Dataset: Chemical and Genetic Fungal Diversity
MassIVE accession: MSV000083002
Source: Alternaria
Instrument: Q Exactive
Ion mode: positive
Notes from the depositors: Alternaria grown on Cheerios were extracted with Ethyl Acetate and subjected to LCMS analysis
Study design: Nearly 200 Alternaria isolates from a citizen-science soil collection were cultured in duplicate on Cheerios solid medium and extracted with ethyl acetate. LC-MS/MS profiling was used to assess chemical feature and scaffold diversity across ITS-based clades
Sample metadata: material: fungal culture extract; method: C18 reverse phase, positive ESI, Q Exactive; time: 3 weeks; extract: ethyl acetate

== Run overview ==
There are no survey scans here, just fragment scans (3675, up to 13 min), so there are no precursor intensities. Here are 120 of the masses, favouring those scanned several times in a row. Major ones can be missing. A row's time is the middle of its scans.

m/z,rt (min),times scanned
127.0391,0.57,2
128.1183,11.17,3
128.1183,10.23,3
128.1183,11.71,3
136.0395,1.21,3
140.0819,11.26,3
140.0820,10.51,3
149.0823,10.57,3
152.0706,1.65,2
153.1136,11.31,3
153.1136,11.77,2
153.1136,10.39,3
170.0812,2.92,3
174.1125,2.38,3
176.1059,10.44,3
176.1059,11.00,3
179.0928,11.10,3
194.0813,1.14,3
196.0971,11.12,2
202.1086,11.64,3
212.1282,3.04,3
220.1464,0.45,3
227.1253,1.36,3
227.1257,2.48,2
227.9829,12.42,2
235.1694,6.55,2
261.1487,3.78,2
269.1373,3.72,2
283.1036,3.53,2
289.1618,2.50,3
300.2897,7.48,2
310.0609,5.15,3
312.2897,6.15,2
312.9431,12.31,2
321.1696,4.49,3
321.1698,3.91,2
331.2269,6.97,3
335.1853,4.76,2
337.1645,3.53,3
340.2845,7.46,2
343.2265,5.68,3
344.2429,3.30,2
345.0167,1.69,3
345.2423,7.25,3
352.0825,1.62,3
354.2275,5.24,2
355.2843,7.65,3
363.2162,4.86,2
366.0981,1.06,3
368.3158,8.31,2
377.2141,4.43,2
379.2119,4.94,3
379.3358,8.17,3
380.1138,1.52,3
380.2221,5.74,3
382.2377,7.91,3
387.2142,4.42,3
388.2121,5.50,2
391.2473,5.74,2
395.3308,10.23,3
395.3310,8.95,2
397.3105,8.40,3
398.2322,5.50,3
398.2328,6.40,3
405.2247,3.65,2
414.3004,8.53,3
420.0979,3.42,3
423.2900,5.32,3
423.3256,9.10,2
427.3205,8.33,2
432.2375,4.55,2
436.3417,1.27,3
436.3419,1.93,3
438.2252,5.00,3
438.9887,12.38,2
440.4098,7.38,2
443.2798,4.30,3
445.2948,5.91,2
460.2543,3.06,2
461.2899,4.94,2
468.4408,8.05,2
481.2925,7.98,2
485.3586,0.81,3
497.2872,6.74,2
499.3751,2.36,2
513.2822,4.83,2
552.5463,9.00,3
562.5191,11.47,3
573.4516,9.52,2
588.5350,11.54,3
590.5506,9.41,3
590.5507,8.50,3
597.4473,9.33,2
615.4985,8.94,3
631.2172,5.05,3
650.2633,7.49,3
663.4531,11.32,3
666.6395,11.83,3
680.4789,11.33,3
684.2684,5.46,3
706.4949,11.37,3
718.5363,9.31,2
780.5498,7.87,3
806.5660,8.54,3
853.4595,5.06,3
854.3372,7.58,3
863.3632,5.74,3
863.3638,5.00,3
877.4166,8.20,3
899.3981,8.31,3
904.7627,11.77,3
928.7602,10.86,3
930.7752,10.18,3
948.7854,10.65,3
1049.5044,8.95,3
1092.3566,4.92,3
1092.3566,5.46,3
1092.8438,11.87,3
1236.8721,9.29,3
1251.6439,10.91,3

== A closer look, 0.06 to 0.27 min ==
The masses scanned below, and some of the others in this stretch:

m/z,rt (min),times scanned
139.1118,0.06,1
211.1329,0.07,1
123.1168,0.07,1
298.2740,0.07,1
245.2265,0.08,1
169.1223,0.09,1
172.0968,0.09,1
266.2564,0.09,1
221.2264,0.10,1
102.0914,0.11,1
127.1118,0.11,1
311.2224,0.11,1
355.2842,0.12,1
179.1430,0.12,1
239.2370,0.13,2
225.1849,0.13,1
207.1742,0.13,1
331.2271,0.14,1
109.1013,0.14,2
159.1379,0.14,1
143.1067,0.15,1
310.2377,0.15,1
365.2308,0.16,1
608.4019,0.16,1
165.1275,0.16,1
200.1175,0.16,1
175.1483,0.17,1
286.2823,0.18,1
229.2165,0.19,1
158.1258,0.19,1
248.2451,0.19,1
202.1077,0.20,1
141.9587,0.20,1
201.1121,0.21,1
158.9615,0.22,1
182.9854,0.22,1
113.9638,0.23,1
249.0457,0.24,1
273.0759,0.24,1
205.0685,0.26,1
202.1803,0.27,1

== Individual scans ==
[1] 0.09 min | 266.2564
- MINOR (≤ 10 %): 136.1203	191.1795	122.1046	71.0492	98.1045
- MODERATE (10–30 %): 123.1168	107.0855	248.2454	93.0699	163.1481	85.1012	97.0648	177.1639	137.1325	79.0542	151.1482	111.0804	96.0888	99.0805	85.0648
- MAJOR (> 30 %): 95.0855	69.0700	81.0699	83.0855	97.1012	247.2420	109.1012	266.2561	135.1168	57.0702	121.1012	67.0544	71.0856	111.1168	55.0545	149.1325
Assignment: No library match. No confident formula. Small ions: 85.1012 C6H13+, 71.0856 C5H11+, 57.0702 C4H9+, 55.0545 C4H7+.

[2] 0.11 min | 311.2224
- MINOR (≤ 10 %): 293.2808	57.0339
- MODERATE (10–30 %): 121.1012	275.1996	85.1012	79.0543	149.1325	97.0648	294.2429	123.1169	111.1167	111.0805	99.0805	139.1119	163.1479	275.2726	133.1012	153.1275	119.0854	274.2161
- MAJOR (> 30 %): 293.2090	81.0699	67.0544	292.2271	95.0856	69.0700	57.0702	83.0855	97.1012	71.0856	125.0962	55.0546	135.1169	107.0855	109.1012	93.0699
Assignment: Ion formula C18H31O4+; adduct and structure open.
Peaks:
  163.1479: C12H19+
  153.1275: C10H17O+
  149.1325: C11H17+
  139.1119: C9H15O+
  135.1169: C10H15+
  133.1012: C10H13+
  125.0962: C8H13O+
  123.1169: C9H15+
  119.0854: C9H11+
  111.1167: C8H15+
  111.0805: C7H11O+
  109.1012: C8H13+
  107.0855: C8H11+
  99.0805: C6H11O+
  97.1012: C7H13+
  97.0648: C6H9O+
  95.0856: C7H11+
  93.0699: C7H9+
  85.1012: C6H13+
  83.0855: C6H11+
  81.0699: C6H9+
  79.0543: C6H7+
  71.0856: C5H11+
  69.0700: C5H9+
  67.0544: C5H7+
  57.0702: C4H9+
  57.0339: C3H5O+
  55.0546: C4H7+

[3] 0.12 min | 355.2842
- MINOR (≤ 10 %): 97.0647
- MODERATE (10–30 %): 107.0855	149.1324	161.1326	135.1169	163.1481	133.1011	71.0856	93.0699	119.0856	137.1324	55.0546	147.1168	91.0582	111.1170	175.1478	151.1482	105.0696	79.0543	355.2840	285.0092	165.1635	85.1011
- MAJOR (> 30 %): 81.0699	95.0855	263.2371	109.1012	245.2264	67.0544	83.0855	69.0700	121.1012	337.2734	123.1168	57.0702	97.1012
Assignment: Ion C21H39O4+, likely [M+H]+ of C21H38O4; structure open.
Peaks:
  355.2840: precursor
  337.2734: C21H37O3+ (H2O lost)
  263.2371: C18H31O+ (C3H8O3 lost)
  245.2264: C18H29+
  175.1478: C13H19+
  165.1635: C12H21+
  163.1481: C12H19+
  161.1326: C12H17+
  151.1482: C11H19+
  149.1324: C11H17+
  147.1168: C11H15+
  137.1324: C10H17+
  135.1169: C10H15+
  133.1011: C10H13+
  123.1168: C9H15+
  119.0856: C9H11+
  111.1170: C8H15+
  109.1012: C8H13+
  107.0855: C8H11+
  105.0696: C8H9+
  97.1012: C7H13+
  97.0647: C6H9O+
  95.0855: C7H11+
  93.0699: C7H9+
  85.1011: C6H13+
  83.0855: C6H11+
  81.0699: C6H9+
  79.0543: C6H7+
  71.0856: C5H11+
  69.0700: C5H9+
  67.0544: C5H7+
  57.0702: C4H9+
  55.0546: C4H7+

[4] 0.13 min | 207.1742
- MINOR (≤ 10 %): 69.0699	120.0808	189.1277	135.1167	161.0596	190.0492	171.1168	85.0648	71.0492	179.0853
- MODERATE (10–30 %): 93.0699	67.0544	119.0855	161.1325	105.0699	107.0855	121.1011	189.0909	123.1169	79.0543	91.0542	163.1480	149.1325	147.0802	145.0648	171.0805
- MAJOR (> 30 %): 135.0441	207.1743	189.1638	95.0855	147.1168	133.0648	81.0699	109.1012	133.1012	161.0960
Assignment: Ion formula C14H23O+; adduct and structure open.
Peaks:
  207.1743: precursor
  189.1638: C14H21+ (H2O lost)
  163.1480: C12H19+ (C2H4O lost)
  161.1325: C12H17+ (C2H6O lost)
  149.1325: C11H17+ (C3H6O lost)
  147.1168: C11H15+ (C3H8O lost)
  135.1167: C10H15+ (C4H8O lost)
  133.1012: C10H13+ (C4H10O lost)
  123.1169: C9H15+ (C5H8O lost)
  119.0855: C9H11+ (C5H12O lost)
  109.1012: C8H13+ (C6H10O lost)
  107.0855: C8H11+
  105.0699: C8H9+
  95.0855: C7H11+
  93.0699: C7H9+
  91.0542: C7H7+
  85.0648: C5H9O+
  81.0699: C6H9+
  79.0543: C6H7+
  71.0492: C4H7O+
  69.0699: C5H9+
  67.0544: C5H7+

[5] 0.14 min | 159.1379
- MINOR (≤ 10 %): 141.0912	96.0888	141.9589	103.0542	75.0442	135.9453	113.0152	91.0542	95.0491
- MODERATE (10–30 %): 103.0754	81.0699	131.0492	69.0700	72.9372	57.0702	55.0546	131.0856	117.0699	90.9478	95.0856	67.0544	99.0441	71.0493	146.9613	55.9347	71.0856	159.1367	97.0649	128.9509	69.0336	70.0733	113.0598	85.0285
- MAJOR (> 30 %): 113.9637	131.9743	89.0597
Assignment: Ion C9H19O2+, likely [M+H]+ of C9H18O2; structure open.

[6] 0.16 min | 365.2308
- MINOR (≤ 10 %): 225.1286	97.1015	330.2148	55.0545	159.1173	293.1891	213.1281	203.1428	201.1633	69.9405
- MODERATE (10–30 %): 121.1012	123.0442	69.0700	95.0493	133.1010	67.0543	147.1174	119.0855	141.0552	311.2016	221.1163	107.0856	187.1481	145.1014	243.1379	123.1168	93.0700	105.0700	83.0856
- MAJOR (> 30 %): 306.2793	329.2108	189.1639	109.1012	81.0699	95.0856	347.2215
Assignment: Ion C21H33O5+, likely [M+H]+ of C21H32O5; structure open. Class: Prenol lipids.
Peaks:
  347.2215: C21H31O4+ (H2O lost)
  329.2108: C21H29O3+ (2 H2O lost)
  311.2016: C21H27O2+ (3 H2O lost)
  293.1891: C21H25O+
  221.1163: C13H17O3+
  203.1428: C14H19O+
  201.1633: C15H21+
  189.1639: C14H21+
  187.1481: C14H19+
  159.1173: C12H15+
  147.1174: C11H15+
  145.1014: C11H13+
  141.0552: C7H9O3+
  133.1010: C10H13+
  123.1168: C9H15+
  123.0442: C7H7O2+
  119.0855: C9H11+
  109.1012: C8H13+
  107.0856: C8H11+
  105.0700: C8H9+
  97.1015: C7H13+
  95.0856: C7H11+
  95.0493: C6H7O+
  93.0700: C7H9+
  83.0856: C6H11+
  81.0699: C6H9+
  69.0700: C5H9+
  67.0543: C5H7+
  55.0545: C4H7+

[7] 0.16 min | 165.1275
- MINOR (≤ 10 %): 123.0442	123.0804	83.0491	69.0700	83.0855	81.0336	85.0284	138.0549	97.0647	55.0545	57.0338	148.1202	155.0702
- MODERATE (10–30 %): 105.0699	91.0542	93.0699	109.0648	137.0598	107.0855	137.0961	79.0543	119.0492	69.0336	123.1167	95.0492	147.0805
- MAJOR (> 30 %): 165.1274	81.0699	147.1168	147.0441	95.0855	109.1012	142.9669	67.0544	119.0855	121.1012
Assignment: Ion C11H17O+, likely [M+H]+ of C11H16O; structure open. Class: Organooxygen compounds.
Peaks:
  165.1274: precursor
  147.1168: C11H15+ (H2O lost)
  137.0961: C9H13O+ (C2H4 lost)
  123.1167: C9H15+ (C2H2O lost)
  123.0804: C8H11O+ (C3H6 lost)
  119.0855: C9H11+ (C2H6O lost)
  109.1012: C8H13+ (C3H4O lost)
  109.0648: C7H9O+ (C4H8 lost)
  107.0855: C8H11+ (C3H6O lost)
  105.0699: C8H9+ (C3H8O lost)
  97.0647: C6H9O+ (C5H8 lost)
  95.0855: C7H11+ (C4H6O lost)
  95.0492: C6H7O+ (C5H10 lost)
  93.0699: C7H9+ (C4H8O lost)
  91.0542: C7H7+ (C4H10O lost)
  83.0855: C6H11+ (C5H6O lost)
  83.0491: C5H7O+ (C6H10 lost)
  81.0699: C6H9+ (C5H8O lost)
  81.0336: C5H5O+ (C6H12 lost)
  79.0543: C6H7+ (C5H10O lost)
  69.0700: C5H9+ (C6H8O lost)
  69.0336: C4H5O+ (C7H12 lost)
  67.0544: C5H7+ (C6H10O lost)
  57.0338: C3H5O+
  55.0545: C4H7+
Ranked candidates for C11H16O [M+H]+:
  bicyclo[5.3.1]undec-7-en-2-one, O=C1CCCCC2=CCCC1C2, p=0.10
  not listed, p=0.90

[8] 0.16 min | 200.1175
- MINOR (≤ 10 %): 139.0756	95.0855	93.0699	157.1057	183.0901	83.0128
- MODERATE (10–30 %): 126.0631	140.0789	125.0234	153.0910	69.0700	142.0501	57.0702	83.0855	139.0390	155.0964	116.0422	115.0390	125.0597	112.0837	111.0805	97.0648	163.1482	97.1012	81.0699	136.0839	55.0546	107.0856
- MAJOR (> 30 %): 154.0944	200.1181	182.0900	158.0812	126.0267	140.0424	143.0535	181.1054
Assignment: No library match. No confident formula. Small ions: 158.0812 C7H12NO3+, 142.0501 C6H8NO3+, 139.0756 C8H11O2+, 125.0597 C7H9O2+, 107.0856 C8H11+, 97.1012 C7H13+, 95.0855 C7H11+, 93.0699 C7H9+, 83.0855 C6H11+, 81.0699 C6H9+, 69.0700 C5H9+, 57.0702 C4H9+, 55.0546 C4H7+.

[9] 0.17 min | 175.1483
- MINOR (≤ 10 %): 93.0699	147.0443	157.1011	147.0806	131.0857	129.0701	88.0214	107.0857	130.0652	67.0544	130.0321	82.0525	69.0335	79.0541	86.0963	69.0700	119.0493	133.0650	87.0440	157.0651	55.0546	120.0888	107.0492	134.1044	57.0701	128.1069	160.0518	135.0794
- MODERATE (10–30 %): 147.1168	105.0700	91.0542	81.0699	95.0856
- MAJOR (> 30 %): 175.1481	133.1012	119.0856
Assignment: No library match. No confident formula. Losses from the precursor: C2H4 to 147.1168, C3H6 to 133.1012, C4H8 to 119.0856, C5H8 to 107.0857. Small ions: 147.1168 C11H15+, 133.1012 C10H13+, 131.0857 C10H11+, 119.0856 C9H11+, 107.0857 C8H11+, 105.0700 C8H9+, 95.0856 C7H11+, 93.0699 C7H9+, 91.0542 C7H7+, 81.0699 C6H9+, 79.0541 C6H7+, 69.0700 C5H9+, 67.0544 C5H7+, 57.0701 C4H9+, 55.0546 C4H7+.

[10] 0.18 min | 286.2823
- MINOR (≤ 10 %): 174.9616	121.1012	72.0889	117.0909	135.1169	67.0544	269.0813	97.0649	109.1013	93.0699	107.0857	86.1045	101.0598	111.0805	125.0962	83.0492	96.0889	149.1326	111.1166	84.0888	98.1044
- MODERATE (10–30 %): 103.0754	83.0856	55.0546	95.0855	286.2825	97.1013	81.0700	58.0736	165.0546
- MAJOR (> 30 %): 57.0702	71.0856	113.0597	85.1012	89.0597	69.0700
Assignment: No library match. No confident formula. Small ions: 85.1012 C6H13+, 83.0856 C6H11+, 83.0492 C5H7O+, 81.0700 C6H9+, 71.0856 C5H11+, 69.0700 C5H9+, 67.0544 C5H7+, 57.0702 C4H9+, 55.0546 C4H7+.

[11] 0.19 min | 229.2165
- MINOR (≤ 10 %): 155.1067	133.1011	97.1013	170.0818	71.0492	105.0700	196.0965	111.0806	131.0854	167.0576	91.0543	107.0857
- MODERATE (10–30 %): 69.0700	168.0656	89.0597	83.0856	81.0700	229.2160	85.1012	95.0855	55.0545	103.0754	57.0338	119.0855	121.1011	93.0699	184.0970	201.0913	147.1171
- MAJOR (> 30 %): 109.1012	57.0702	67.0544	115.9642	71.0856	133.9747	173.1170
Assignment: Ion C14H29O2+, likely [M+H]+ of C14H28O2; structure open.
Peaks:
  229.2160: precursor
  111.0806: C7H11O+
  109.1012: C8H13+
  107.0857: C8H11+
  103.0754: C5H11O2+
  97.1013: C7H13+
  95.0855: C7H11+
  93.0699: C7H9+
  85.1012: C6H13+
  83.0856: C6H11+
  81.0700: C6H9+
  71.0856: C5H11+
  71.0492: C4H7O+
  69.0700: C5H9+
  67.0544: C5H7+
  57.0702: C4H9+
  57.0338: C3H5O+
  55.0545: C4H7+
Ranked candidates for C14H28O2 [M+H]+:
  Myristic acid, CCCCCCCCCCCCCC(=O)O, p=0.47
  not listed, p=0.53

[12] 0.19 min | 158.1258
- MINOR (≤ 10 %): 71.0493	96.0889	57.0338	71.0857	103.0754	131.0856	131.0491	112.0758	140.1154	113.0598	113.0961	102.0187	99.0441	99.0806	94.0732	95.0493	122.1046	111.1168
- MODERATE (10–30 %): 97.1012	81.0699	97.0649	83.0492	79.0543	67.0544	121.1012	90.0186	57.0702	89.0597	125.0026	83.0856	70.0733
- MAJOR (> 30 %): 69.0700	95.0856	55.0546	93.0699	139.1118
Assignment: Ion C9H17O2+, likely [M+H]+ of C9H16O2; structure open. Class: Lactones. What was isolated is the M+1 isotope of that ion.

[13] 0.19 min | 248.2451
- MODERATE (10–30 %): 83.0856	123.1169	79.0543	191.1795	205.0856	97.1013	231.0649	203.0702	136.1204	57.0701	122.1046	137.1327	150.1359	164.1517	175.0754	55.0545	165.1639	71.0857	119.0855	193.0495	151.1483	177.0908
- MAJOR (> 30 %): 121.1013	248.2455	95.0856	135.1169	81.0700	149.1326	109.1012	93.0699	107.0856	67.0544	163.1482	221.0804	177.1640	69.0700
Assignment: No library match. No confident formula.

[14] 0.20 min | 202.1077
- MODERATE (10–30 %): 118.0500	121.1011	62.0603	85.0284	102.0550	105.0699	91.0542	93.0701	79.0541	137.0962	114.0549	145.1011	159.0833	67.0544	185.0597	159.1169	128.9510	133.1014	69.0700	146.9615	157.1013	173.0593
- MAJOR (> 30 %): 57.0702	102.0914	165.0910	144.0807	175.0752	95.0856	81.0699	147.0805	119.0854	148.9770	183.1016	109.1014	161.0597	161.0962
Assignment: Best ion formula, uncertain: C9H16NO4+. A better scan would help confirm this.

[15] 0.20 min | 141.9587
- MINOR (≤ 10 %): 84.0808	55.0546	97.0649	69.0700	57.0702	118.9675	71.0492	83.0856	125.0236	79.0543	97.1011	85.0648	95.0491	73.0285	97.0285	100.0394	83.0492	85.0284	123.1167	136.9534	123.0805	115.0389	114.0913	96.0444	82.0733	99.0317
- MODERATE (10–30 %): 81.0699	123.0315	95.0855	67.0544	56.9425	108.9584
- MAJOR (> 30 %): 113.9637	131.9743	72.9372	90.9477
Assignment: Likely inorganic or metal-containing ion.

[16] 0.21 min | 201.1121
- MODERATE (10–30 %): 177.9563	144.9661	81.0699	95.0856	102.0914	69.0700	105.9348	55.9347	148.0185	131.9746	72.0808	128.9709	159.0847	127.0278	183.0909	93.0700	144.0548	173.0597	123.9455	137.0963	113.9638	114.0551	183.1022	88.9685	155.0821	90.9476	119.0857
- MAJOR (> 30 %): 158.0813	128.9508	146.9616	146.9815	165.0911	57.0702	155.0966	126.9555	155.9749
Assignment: Best ion formula, uncertain: C10H17O4+.

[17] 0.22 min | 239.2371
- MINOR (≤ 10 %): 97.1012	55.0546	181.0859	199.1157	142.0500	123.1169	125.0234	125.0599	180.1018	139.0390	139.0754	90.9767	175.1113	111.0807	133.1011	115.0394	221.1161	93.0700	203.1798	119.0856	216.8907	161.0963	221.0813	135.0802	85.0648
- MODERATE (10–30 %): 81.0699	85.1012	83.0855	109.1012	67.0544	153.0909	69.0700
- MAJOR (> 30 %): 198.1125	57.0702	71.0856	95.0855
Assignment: Ion formula C16H31O+; adduct and structure open.
Peaks:
  123.1169: C9H15+
  109.1012: C8H13+
  97.1012: C7H13+
  95.0855: C7H11+
  85.1012: C6H13+
  83.0855: C6H11+
  81.0699: C6H9+
  71.0856: C5H11+
  69.0700: C5H9+
  67.0544: C5H7+
  57.0702: C4H9+
  55.0546: C4H7+

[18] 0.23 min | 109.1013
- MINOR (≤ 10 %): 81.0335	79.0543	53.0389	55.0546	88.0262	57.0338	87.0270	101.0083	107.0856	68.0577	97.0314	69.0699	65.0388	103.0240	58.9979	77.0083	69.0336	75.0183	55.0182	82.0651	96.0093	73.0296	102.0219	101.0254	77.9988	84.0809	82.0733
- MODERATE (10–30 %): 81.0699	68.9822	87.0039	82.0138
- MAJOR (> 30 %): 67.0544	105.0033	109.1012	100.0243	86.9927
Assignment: Ion formula C8H13+; adduct and structure open. A better scan would help confirm this. Some main peaks are unassigned, so the spectrum may be mixed.

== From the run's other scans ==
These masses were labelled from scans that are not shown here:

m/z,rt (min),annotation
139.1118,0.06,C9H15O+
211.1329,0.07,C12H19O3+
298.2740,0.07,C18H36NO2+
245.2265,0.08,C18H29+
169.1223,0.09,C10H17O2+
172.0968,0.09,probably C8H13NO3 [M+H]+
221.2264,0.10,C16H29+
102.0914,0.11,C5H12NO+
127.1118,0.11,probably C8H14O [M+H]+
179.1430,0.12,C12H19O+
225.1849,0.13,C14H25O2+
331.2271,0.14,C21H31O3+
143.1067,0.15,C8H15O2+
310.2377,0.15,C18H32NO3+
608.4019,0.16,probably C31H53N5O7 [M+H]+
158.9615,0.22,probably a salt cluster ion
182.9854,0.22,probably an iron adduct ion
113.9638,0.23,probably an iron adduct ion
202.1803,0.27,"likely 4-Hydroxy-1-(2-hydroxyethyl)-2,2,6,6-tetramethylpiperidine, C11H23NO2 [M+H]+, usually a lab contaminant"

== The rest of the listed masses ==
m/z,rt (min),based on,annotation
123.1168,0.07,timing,probably [M+H-2H2O]+ of the molecule that gives 159.1379 (C9H18O2)
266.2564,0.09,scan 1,no label
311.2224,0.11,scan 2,C18H31O4+
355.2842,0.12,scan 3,probably C21H38O4 [M+H]+
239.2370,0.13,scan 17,C16H31O+
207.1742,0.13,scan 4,C14H23O+
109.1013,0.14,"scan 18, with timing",probably [M+H-H2O]+ of the molecule that gives 127.1118 (C8H14O)
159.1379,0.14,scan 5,probably C9H18O2 [M+H]+
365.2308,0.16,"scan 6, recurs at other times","probably C21H32O5 [M+H]+ (perhaps background, or a peak's tail)"
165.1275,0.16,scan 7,probably C11H16O [M+H]+
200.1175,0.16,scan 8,no label
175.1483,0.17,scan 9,no label
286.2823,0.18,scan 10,no label
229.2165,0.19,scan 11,probably C14H28O2 [M+H]+
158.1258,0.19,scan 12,perhaps an isotope peak of C9H17O2+
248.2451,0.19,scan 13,no label
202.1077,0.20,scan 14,tentatively C9H16NO4+
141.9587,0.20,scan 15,probably an inorganic or metal-containing ion
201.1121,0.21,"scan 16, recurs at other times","tentatively C10H17O4+ (perhaps background, or a peak's tail)"
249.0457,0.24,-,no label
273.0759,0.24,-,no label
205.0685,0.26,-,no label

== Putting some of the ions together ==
- At 0.11 min, 2 masses probably come from one molecule, C8H14O: 127.1118 [M+H]+ and 109.1013 [M+H-H2O]+.
- At 0.14 min, 2 masses probably come from one molecule, C9H18O2: 159.1379 [M+H]+ and 123.1168 [M+H-2H2O]+.